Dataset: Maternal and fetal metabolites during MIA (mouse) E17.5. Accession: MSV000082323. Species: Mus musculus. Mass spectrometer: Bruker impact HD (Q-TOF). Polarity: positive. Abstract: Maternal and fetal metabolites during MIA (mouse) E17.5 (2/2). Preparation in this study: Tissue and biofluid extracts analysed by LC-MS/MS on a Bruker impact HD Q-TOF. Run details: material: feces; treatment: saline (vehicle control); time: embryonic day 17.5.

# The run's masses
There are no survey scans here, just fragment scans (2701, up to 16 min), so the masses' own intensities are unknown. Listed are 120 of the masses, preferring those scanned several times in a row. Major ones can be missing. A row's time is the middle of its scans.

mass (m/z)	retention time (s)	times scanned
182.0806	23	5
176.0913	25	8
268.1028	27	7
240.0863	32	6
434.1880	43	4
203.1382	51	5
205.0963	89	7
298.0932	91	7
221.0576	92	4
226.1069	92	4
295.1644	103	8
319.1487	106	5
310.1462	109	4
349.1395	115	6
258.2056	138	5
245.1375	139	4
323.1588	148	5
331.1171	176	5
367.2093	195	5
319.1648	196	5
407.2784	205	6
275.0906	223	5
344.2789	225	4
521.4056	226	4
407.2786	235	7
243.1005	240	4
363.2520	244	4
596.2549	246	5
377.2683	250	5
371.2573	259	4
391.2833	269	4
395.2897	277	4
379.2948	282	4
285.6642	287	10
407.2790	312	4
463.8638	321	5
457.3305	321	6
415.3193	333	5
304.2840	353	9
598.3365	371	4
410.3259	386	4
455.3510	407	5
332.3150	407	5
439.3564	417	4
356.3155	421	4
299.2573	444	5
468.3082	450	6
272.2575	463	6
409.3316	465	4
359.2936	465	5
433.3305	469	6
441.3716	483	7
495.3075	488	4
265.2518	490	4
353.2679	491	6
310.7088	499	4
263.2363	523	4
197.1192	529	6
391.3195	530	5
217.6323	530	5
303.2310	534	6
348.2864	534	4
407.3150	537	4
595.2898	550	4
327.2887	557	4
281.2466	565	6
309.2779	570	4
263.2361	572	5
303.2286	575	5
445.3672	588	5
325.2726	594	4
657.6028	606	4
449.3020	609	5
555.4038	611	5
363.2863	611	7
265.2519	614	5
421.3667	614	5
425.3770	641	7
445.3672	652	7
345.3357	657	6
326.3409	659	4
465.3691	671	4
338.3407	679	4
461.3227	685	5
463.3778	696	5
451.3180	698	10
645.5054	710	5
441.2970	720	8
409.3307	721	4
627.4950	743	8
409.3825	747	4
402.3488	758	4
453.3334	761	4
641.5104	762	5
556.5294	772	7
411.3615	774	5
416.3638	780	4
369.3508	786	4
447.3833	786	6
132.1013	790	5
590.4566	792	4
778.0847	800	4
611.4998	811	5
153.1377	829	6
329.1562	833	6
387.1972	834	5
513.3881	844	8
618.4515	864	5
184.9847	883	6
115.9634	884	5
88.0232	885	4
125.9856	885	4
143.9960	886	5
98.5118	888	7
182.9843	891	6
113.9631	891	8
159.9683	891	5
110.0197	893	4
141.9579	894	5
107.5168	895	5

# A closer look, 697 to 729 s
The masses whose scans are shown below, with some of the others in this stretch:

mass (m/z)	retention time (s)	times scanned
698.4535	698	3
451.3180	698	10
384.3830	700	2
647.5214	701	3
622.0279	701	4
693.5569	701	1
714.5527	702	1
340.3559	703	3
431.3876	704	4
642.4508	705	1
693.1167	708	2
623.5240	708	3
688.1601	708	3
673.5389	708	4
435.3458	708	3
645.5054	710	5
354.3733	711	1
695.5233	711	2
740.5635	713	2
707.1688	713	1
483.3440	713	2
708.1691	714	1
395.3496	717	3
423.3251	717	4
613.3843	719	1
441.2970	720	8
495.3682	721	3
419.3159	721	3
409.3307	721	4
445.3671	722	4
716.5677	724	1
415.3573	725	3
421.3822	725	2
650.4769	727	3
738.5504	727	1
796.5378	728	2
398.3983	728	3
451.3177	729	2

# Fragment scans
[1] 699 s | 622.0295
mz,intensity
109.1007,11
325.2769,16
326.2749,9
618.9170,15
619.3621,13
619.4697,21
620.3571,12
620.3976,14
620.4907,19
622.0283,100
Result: By mass alone: 109.1007 C8H13+. No formula scored well. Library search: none.

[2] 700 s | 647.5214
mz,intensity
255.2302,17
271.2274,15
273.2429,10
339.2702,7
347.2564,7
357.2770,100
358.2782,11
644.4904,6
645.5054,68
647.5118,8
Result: The ion is C40H71O6+. Confidence 0.91.
Peaks:
m/z 255.2302 C16H31O2+
m/z 271.2274 C16H31O3+
m/z 273.2429 C16H33O3+
m/z 347.2564 C22H35O3+
m/z 357.2770 C24H37O2+

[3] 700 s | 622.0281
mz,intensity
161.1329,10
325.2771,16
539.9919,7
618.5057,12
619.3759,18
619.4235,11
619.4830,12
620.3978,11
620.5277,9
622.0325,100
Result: By mass alone: 161.1329 C12H17+. No formula scored well. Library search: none.

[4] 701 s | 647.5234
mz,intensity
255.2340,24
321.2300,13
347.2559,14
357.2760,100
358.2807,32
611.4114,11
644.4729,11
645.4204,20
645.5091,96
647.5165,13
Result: C40H71O6+; most likely C40H70O6 as [M+H]+. No structure assigned.

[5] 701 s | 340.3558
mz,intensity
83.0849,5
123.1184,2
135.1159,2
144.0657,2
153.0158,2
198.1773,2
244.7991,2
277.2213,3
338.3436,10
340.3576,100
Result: Ion formula probably C22H46NO+. This scan alone may not settle the call.

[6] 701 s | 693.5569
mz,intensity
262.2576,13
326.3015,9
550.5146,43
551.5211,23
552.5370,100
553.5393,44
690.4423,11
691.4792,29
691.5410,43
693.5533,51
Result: C37H78N2O7P+; most likely C37H77N2O7P as [M+H]+. No structure assigned. This scan alone may not settle the call. Confidence 0.79.
Peaks:
m/z 326.3015 C20H40NO2+
m/z 550.5146 C35H68NO3+
m/z 693.5533 precursor

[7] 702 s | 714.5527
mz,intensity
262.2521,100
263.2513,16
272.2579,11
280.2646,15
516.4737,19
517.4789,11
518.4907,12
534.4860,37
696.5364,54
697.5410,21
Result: A weak lead: HexCer 34:2;O3, C40H75NO9, [M+H]+. Confidence 0.58.
Peaks:
m/z 262.2521 C18H32N+
m/z 272.2579 C16H34NO2+
m/z 516.4737 C34H62NO2+ (C6H14O7 lost)
m/z 517.4789 C31H65O5+ (C9H11NO4 lost)
m/z 518.4907 C34H64NO2+ (C6H12O7 lost)
m/z 534.4860 C34H64NO3+ (C6H12O6 lost)
m/z 696.5364 C40H74NO8+ (H2O lost)

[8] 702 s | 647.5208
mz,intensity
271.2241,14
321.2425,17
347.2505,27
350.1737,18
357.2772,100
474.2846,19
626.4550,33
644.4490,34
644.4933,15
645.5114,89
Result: The ion is C40H71O6+. This scan alone may not settle the call.

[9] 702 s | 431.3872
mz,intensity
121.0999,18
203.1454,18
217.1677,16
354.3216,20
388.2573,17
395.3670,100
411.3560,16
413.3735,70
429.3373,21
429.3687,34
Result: The ion is C29H51O2+.

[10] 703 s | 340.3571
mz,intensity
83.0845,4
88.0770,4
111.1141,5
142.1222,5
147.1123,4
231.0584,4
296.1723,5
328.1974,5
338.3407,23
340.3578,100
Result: Ion formula probably C22H46NO+.

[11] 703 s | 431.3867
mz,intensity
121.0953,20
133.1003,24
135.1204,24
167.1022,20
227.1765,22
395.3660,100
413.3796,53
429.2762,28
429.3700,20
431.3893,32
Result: The ion is C29H51O2+.

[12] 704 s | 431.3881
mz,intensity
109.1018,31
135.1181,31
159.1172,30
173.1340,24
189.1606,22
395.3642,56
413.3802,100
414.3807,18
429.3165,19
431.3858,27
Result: The ion is C29H51O2+.

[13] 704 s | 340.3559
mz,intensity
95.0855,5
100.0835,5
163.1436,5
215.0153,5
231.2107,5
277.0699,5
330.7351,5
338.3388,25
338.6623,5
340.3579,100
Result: Ion formula probably C22H46NO+. This scan alone may not settle the call.

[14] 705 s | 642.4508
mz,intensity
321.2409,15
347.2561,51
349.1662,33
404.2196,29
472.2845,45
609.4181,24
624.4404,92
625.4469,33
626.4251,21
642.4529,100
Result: Precursor loses H2O to 624.4404. Candidate ion formulas, none certain: C42H60NO4+ 0.71; C34H64N3O6S+ 0.28. If C42H60NO4+: fragments: 624.4404 C42H58NO3+, 472.2845 C31H38NO3+, 404.2196 C26H30NO3+, 347.2561 C22H35O3+, 321.2409 C20H33O3+. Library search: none.

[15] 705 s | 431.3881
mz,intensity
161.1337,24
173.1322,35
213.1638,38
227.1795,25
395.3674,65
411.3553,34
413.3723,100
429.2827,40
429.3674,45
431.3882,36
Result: The ion is C29H51O2+. Some main peaks are unassigned, so the spectrum may be mixed.

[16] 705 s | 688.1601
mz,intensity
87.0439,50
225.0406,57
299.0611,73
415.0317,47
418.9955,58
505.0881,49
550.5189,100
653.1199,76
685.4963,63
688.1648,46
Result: Precursor loses H2O + NH3 to 653.1199. By mass alone: 87.0439 C4H7O2+. No formula scored well. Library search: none.

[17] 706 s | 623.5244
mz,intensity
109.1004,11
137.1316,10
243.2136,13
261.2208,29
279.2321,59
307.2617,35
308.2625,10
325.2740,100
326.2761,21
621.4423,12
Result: Ion formula probably C38H71O6+. This scan alone may not settle the call. Confidence 0.82.
Ranked candidates for C38H70O6 [M+H]+:
CCCCCCC(O)CC=CCCCCCCCC(=O)OCCOC(=O)CCCCCCCC=CCC(O)CCCCCC (33%)
other (67%)
Peaks:
m/z 109.1004 C8H13+
m/z 137.1316 C10H17+
m/z 261.2208 C18H29O+
m/z 279.2321 C18H31O2+
m/z 307.2617 C20H35O2+
m/z 325.2740 C20H37O3+

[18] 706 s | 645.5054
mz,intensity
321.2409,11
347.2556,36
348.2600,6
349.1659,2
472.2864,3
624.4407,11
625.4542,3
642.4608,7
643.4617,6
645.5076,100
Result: Ion formula probably C38H70NaO6+. Confidence 0.76.
Ranked candidates for C38H70O6 [M+Na]+:
CCCCCCCCC1OC1CCCCCCCC(=O)OCCOC(=O)CCCCCCCC1OC1CCCCCCCC (16%)
CCCCCCC(O)CC=CCCCCCCCC(=O)OCCOC(=O)CCCCCCCC=CCC(O)CCCCCC (14%)
other (70%)
Peaks:
m/z 321.2409 C20H33O3+
m/z 645.5076 precursor

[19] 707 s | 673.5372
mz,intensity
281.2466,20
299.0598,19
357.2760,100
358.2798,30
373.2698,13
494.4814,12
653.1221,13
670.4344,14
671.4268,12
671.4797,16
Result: Likely CCCCCCCCC=CCCCCCCCC(=O)OC1CCC2(C)C(C1)CC(O)C1C2CC(O)C2(C)C(C(C)CCC(=O)O)CCC12 or a close isomer (C42H72O6, [M+H]+). Confidence 0.75.
Peaks:
m/z 281.2466 C18H33O2+
m/z 357.2760 C24H37O2+
m/z 373.2698 C24H37O3+
m/z 494.4814 C36H62+•

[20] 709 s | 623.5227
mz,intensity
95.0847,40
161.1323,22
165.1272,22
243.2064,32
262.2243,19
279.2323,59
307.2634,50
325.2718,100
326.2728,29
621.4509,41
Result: C38H71O6+; most likely C38H70O6 as [M+H]+. No structure assigned. Confidence 0.75.
Ranked candidates for C38H70O6 [M+H]+:
CCCCCCC(O)CC=CCCCCCCCC(=O)OCCOC(=O)CCCCCCCC=CCC(O)CCCCCC (38%)
other (62%)
Peaks:
m/z 95.0847 C7H11+
m/z 161.1323 C12H17+
m/z 165.1272 C11H17O+
m/z 279.2323 C18H31O2+
m/z 307.2634 C20H35O2+
m/z 325.2718 C20H37O3+

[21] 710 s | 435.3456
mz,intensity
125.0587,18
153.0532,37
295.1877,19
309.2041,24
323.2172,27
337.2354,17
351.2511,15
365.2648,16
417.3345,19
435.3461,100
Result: Ion formula probably C27H47O4+. Confidence 0.78.
Peaks:
m/z 125.0587 C7H9O2+
m/z 153.0532 C8H9O3+
m/z 295.1877 C17H27O4+ (C10H20 lost)
m/z 309.2041 C18H29O4+ (C9H18 lost)
m/z 337.2354 C20H33O4+ (C7H14 lost)
m/z 351.2511 C21H35O4+ (C6H12 lost)
m/z 365.2648 C22H37O4+ (C5H10 lost)
m/z 417.3345 C27H45O3+ (H2O lost)
m/z 435.3461 precursor

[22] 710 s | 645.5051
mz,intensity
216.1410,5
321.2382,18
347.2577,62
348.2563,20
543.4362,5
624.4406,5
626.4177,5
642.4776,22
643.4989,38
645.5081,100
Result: Elutes with scan 20, and the two masses fit one molecule, C38H70O6, as [M+H]+ there and [M+Na]+ here. That would make the ion C38H70NaO6+.
Ranked candidates for C38H70O6 [M+Na]+:
CCCCCCCCC1OC1CCCCCCCC(=O)OCCOC(=O)CCCCCCCC1OC1CCCCCCCC (10%)
CCCCCCC(O)CC=CCCCCCCCC(=O)OCCOC(=O)CCCCCCCC=CCC(O)CCCCCC (9%)
other (81%)
Peaks:
m/z 321.2382 C18H34NaO3+
m/z 347.2577 C22H35O3+
m/z 645.5081 precursor

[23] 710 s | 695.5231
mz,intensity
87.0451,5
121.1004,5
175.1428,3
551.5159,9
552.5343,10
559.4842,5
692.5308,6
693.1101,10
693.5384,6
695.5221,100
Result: Elutes with scan 19, and together they fit one molecule, C42H72O6, as [M+H]+ there and [M+Na]+ here. That would make the ion C42H72NaO6+.

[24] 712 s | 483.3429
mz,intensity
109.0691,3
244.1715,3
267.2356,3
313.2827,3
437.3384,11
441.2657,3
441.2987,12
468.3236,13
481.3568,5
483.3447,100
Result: Precursor loses CH2O2 to 437.3384. No formula scored well. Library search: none.

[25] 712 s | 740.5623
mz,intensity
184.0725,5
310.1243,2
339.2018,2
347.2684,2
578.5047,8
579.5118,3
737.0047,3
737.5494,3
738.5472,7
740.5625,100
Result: Precursor loses C6H10O5 to 578.5047. No formula scored well. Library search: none.

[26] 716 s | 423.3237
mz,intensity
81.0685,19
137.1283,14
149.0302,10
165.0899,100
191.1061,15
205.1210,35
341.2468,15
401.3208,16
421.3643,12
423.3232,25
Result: Ion formula probably C29H43O2+. Confidence 0.84.
Ranked candidates for C29H42O2 [M+H]+:
CC(C)=CCCC(C)=CC=CC(C)=CCCC1(C)CCc2c(C)c(O)c(C)c(C)c2O1 (10%)
other (90%)
Peaks:
m/z 81.0685 C6H9+
m/z 165.0899 C10H13O2+
m/z 191.1061 C12H15O2+
m/z 205.1210 C13H17O2+
m/z 341.2468 C23H33O2+ (C6H10 lost)
m/z 423.3232 precursor

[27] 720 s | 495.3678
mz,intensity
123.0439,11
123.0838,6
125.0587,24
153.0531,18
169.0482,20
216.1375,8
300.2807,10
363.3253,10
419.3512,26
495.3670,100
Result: Ion formula probably C29H51O6+. Confidence 0.60.
Peaks:
m/z 123.0439 C7H7O2+
m/z 125.0587 C7H9O2+
m/z 153.0531 C8H9O3+
m/z 169.0482 C8H9O4+
m/z 300.2807 C22H36+•
m/z 363.3253 C24H43O2+ (C5H8O4 lost)
m/z 419.3512 C27H47O3+ (C2H4O3 lost)
m/z 495.3670 precursor

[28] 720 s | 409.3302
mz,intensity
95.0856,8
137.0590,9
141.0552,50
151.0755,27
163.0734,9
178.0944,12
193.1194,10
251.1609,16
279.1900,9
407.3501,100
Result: By mass alone: 95.0856 C7H11+. No formula scored well. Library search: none.

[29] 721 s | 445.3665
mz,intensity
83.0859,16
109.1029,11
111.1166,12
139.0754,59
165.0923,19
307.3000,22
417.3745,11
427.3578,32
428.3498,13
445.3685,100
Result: Ion formula probably C29H49O3+.

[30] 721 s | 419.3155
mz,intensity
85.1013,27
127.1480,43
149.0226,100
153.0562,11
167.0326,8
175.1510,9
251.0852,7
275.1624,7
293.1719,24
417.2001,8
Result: The ion is C26H43O4+. Confidence 0.99. Class: Benzene and substituted derivatives.
Peaks:
m/z 85.1013 C6H13+
m/z 127.1480 C9H19+
m/z 149.0226 C8H5O3+
m/z 167.0326 C8H7O4+
m/z 275.1624 C17H23O3+ (C9H20O lost)
m/z 293.1719 C17H25O4+ (C9H18 lost)

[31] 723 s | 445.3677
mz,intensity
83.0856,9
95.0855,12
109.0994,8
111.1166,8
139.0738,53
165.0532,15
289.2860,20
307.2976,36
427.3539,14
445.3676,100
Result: The ion is C29H49O3+. Confidence 0.91.
Peaks:
m/z 83.0856 C6H11+
m/z 95.0855 C7H11+
m/z 111.1166 C8H15+
m/z 139.0738 C8H11O2+
m/z 165.0532 C9H9O3+
m/z 289.2860 C21H37+ (C8H12O3 lost)
m/z 307.2976 C21H39O+ (C8H10O2 lost)
m/z 427.3539 C29H47O2+ (H2O lost)
m/z 445.3676 precursor

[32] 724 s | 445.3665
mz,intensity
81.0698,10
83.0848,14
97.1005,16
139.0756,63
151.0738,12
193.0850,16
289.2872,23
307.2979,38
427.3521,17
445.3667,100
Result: The ion is C29H49O3+. Confidence 0.98.
Peaks:
m/z 81.0698 C6H9+
m/z 83.0848 C6H11+
m/z 97.1005 C7H13+
m/z 139.0756 C8H11O2+
m/z 151.0738 C9H11O2+
m/z 193.0850 C11H13O3+
m/z 289.2872 C21H37+ (C8H12O3 lost)
m/z 307.2979 C21H39O+ (C8H10O2 lost)
m/z 427.3521 C29H47O2+ (H2O lost)
m/z 445.3667 precursor

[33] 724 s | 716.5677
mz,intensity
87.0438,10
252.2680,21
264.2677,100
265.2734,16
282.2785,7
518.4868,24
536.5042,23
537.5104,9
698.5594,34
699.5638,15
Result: C40H78NO9+; most likely C40H77NO9 as [M+H]+. No structure assigned. Confidence 0.96. Class: Sphingolipids.
Peaks:
m/z 87.0438 C4H7O2+
m/z 252.2680 C17H34N+
m/z 264.2677 C18H34N+
m/z 282.2785 C18H36NO+
m/z 536.5042 C34H66NO3+ (C6H12O6 lost)

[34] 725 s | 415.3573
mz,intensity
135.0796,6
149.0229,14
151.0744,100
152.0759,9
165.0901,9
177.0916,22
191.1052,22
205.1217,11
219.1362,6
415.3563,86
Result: The ion is C28H47O2+. Confidence 0.99.
Ranked candidates for C28H46O2 [M+H]+:
CC(C)=CCCC(C)CCCC(C)CCCC1(C)CCc2cc(O)c(C)c(C)c2O1 (14%)
CC(C)=CCCC(C)CCCC(C)CCCC1(C)CCc2c(C)c(O)cc(C)c2O1 (7%)
other (79%)
Peaks:
m/z 135.0796 C9H11O+
m/z 151.0744 C9H11O2+
m/z 165.0901 C10H13O2+
m/z 191.1052 C12H15O2+
m/z 205.1217 C13H17O2+
m/z 219.1362 C14H19O2+ (C14H28 lost)
m/z 415.3563 precursor

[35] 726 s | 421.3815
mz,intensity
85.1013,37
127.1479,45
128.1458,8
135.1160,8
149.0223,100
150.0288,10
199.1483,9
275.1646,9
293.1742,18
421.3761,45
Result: By mass alone: 135.1160 C10H15+, 127.1479 C9H19+, 85.1013 C6H13+. No formula scored well. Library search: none.

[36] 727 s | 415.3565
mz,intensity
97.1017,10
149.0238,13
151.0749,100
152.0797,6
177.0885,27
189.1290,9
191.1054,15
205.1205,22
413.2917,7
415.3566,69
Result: Ion formula probably C28H47O2+. Confidence 0.84. Class: Prenol lipids.
Ranked candidates for C28H46O2 [M+H]+:
CC(C)=CCCC(C)CCCC(C)CCCC1(C)CCc2cc(O)c(C)c(C)c2O1 (14%)
CC(=CCCC(C)CCCC1(C)CCc2c(C)c(O)cc(C)c2O1)CCCC(C)C (12%)
CC(=CCCC(C)CCCC1(C)CCc2cc(O)c(C)c(C)c2O1)CCCC(C)C (12%)
CC(C)=CCCC(C)CCCC(C)CCCC1(C)CCc2c(C)c(O)cc(C)c2O1 (12%)
CC(=CCCC1(C)CCc2cc(O)c(C)c(C)c2O1)CCCC(C)CCCC(C)C (10%)
other (40%)
Peaks:
m/z 97.1017 C7H13+
m/z 151.0749 C9H11O2+
m/z 191.1054 C12H15O2+
m/z 205.1205 C13H17O2+
m/z 415.3566 precursor

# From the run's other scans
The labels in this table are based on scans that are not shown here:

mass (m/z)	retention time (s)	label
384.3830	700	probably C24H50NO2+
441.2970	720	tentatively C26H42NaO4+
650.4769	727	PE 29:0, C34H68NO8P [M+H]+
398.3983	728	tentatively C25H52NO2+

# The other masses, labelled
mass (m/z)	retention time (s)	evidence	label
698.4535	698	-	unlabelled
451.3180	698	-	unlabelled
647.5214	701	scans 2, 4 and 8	probably C40H70O6 [M+H]+
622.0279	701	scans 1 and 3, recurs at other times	unlabelled (perhaps background, or a peak's tail)
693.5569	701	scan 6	probably C37H77N2O7P [M+H]+
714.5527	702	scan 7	tentatively HexCer 34:2;O3, C40H75NO9 [M+H]+
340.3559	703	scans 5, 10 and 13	tentatively C22H46NO+
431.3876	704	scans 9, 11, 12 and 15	probably C29H51O2+
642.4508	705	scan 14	unlabelled
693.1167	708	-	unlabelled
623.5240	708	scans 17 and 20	probably C38H70O6 [M+H]+
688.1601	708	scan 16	unlabelled
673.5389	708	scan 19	likely CCCCCCCCC=CCCCCCCCC(=O)OC1CCC2(C)C(C1)CC(O)C1C2CC(O)C2(C)C(C(C)CCC(=O)O)CCC12 or an isomer, C42H72O6 [M+H]+
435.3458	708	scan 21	tentatively C27H47O4+
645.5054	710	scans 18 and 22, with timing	probably [M+Na]+ of the molecule that gives 623.5240 (C38H70O6)
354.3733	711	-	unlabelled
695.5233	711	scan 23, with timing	probably [M+Na]+ of the molecule that gives 673.5389 (C42H72O6)
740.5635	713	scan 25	unlabelled
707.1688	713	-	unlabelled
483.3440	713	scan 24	unlabelled
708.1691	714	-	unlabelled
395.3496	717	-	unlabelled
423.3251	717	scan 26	tentatively C29H43O2+
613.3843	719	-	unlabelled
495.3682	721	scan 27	tentatively C29H51O6+
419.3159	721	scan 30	C26H43O4+
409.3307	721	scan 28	unlabelled
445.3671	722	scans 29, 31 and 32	tentatively C29H49O3+
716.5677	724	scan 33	probably C40H77NO9 [M+H]+
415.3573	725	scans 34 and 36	C28H47O2+
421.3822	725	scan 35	unlabelled
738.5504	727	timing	probably [M+Na]+ of the molecule that gives 716.5677 (C40H77NO9)
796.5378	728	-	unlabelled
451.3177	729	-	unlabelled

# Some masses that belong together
- At 708 s, 2 masses probably come from one molecule, C38H70O6: 623.5240 [M+H]+ and 645.5054 [M+Na]+.
- At 708 s, 2 masses probably come from one molecule, likely CCCCCCCCC=CCCCCCCCC(=O)OC1CCC2(C)C(C1)CC(O)C1C2CC(O)C2(C)C(C(C)CCC(=O)O)CCC12 or an isomer (C42H72O6): 673.5389 [M+H]+ and 695.5233 [M+Na]+.
- At 724 s, 2 masses probably come from one molecule, C40H77NO9: 716.5677 [M+H]+ and 738.5504 [M+Na]+.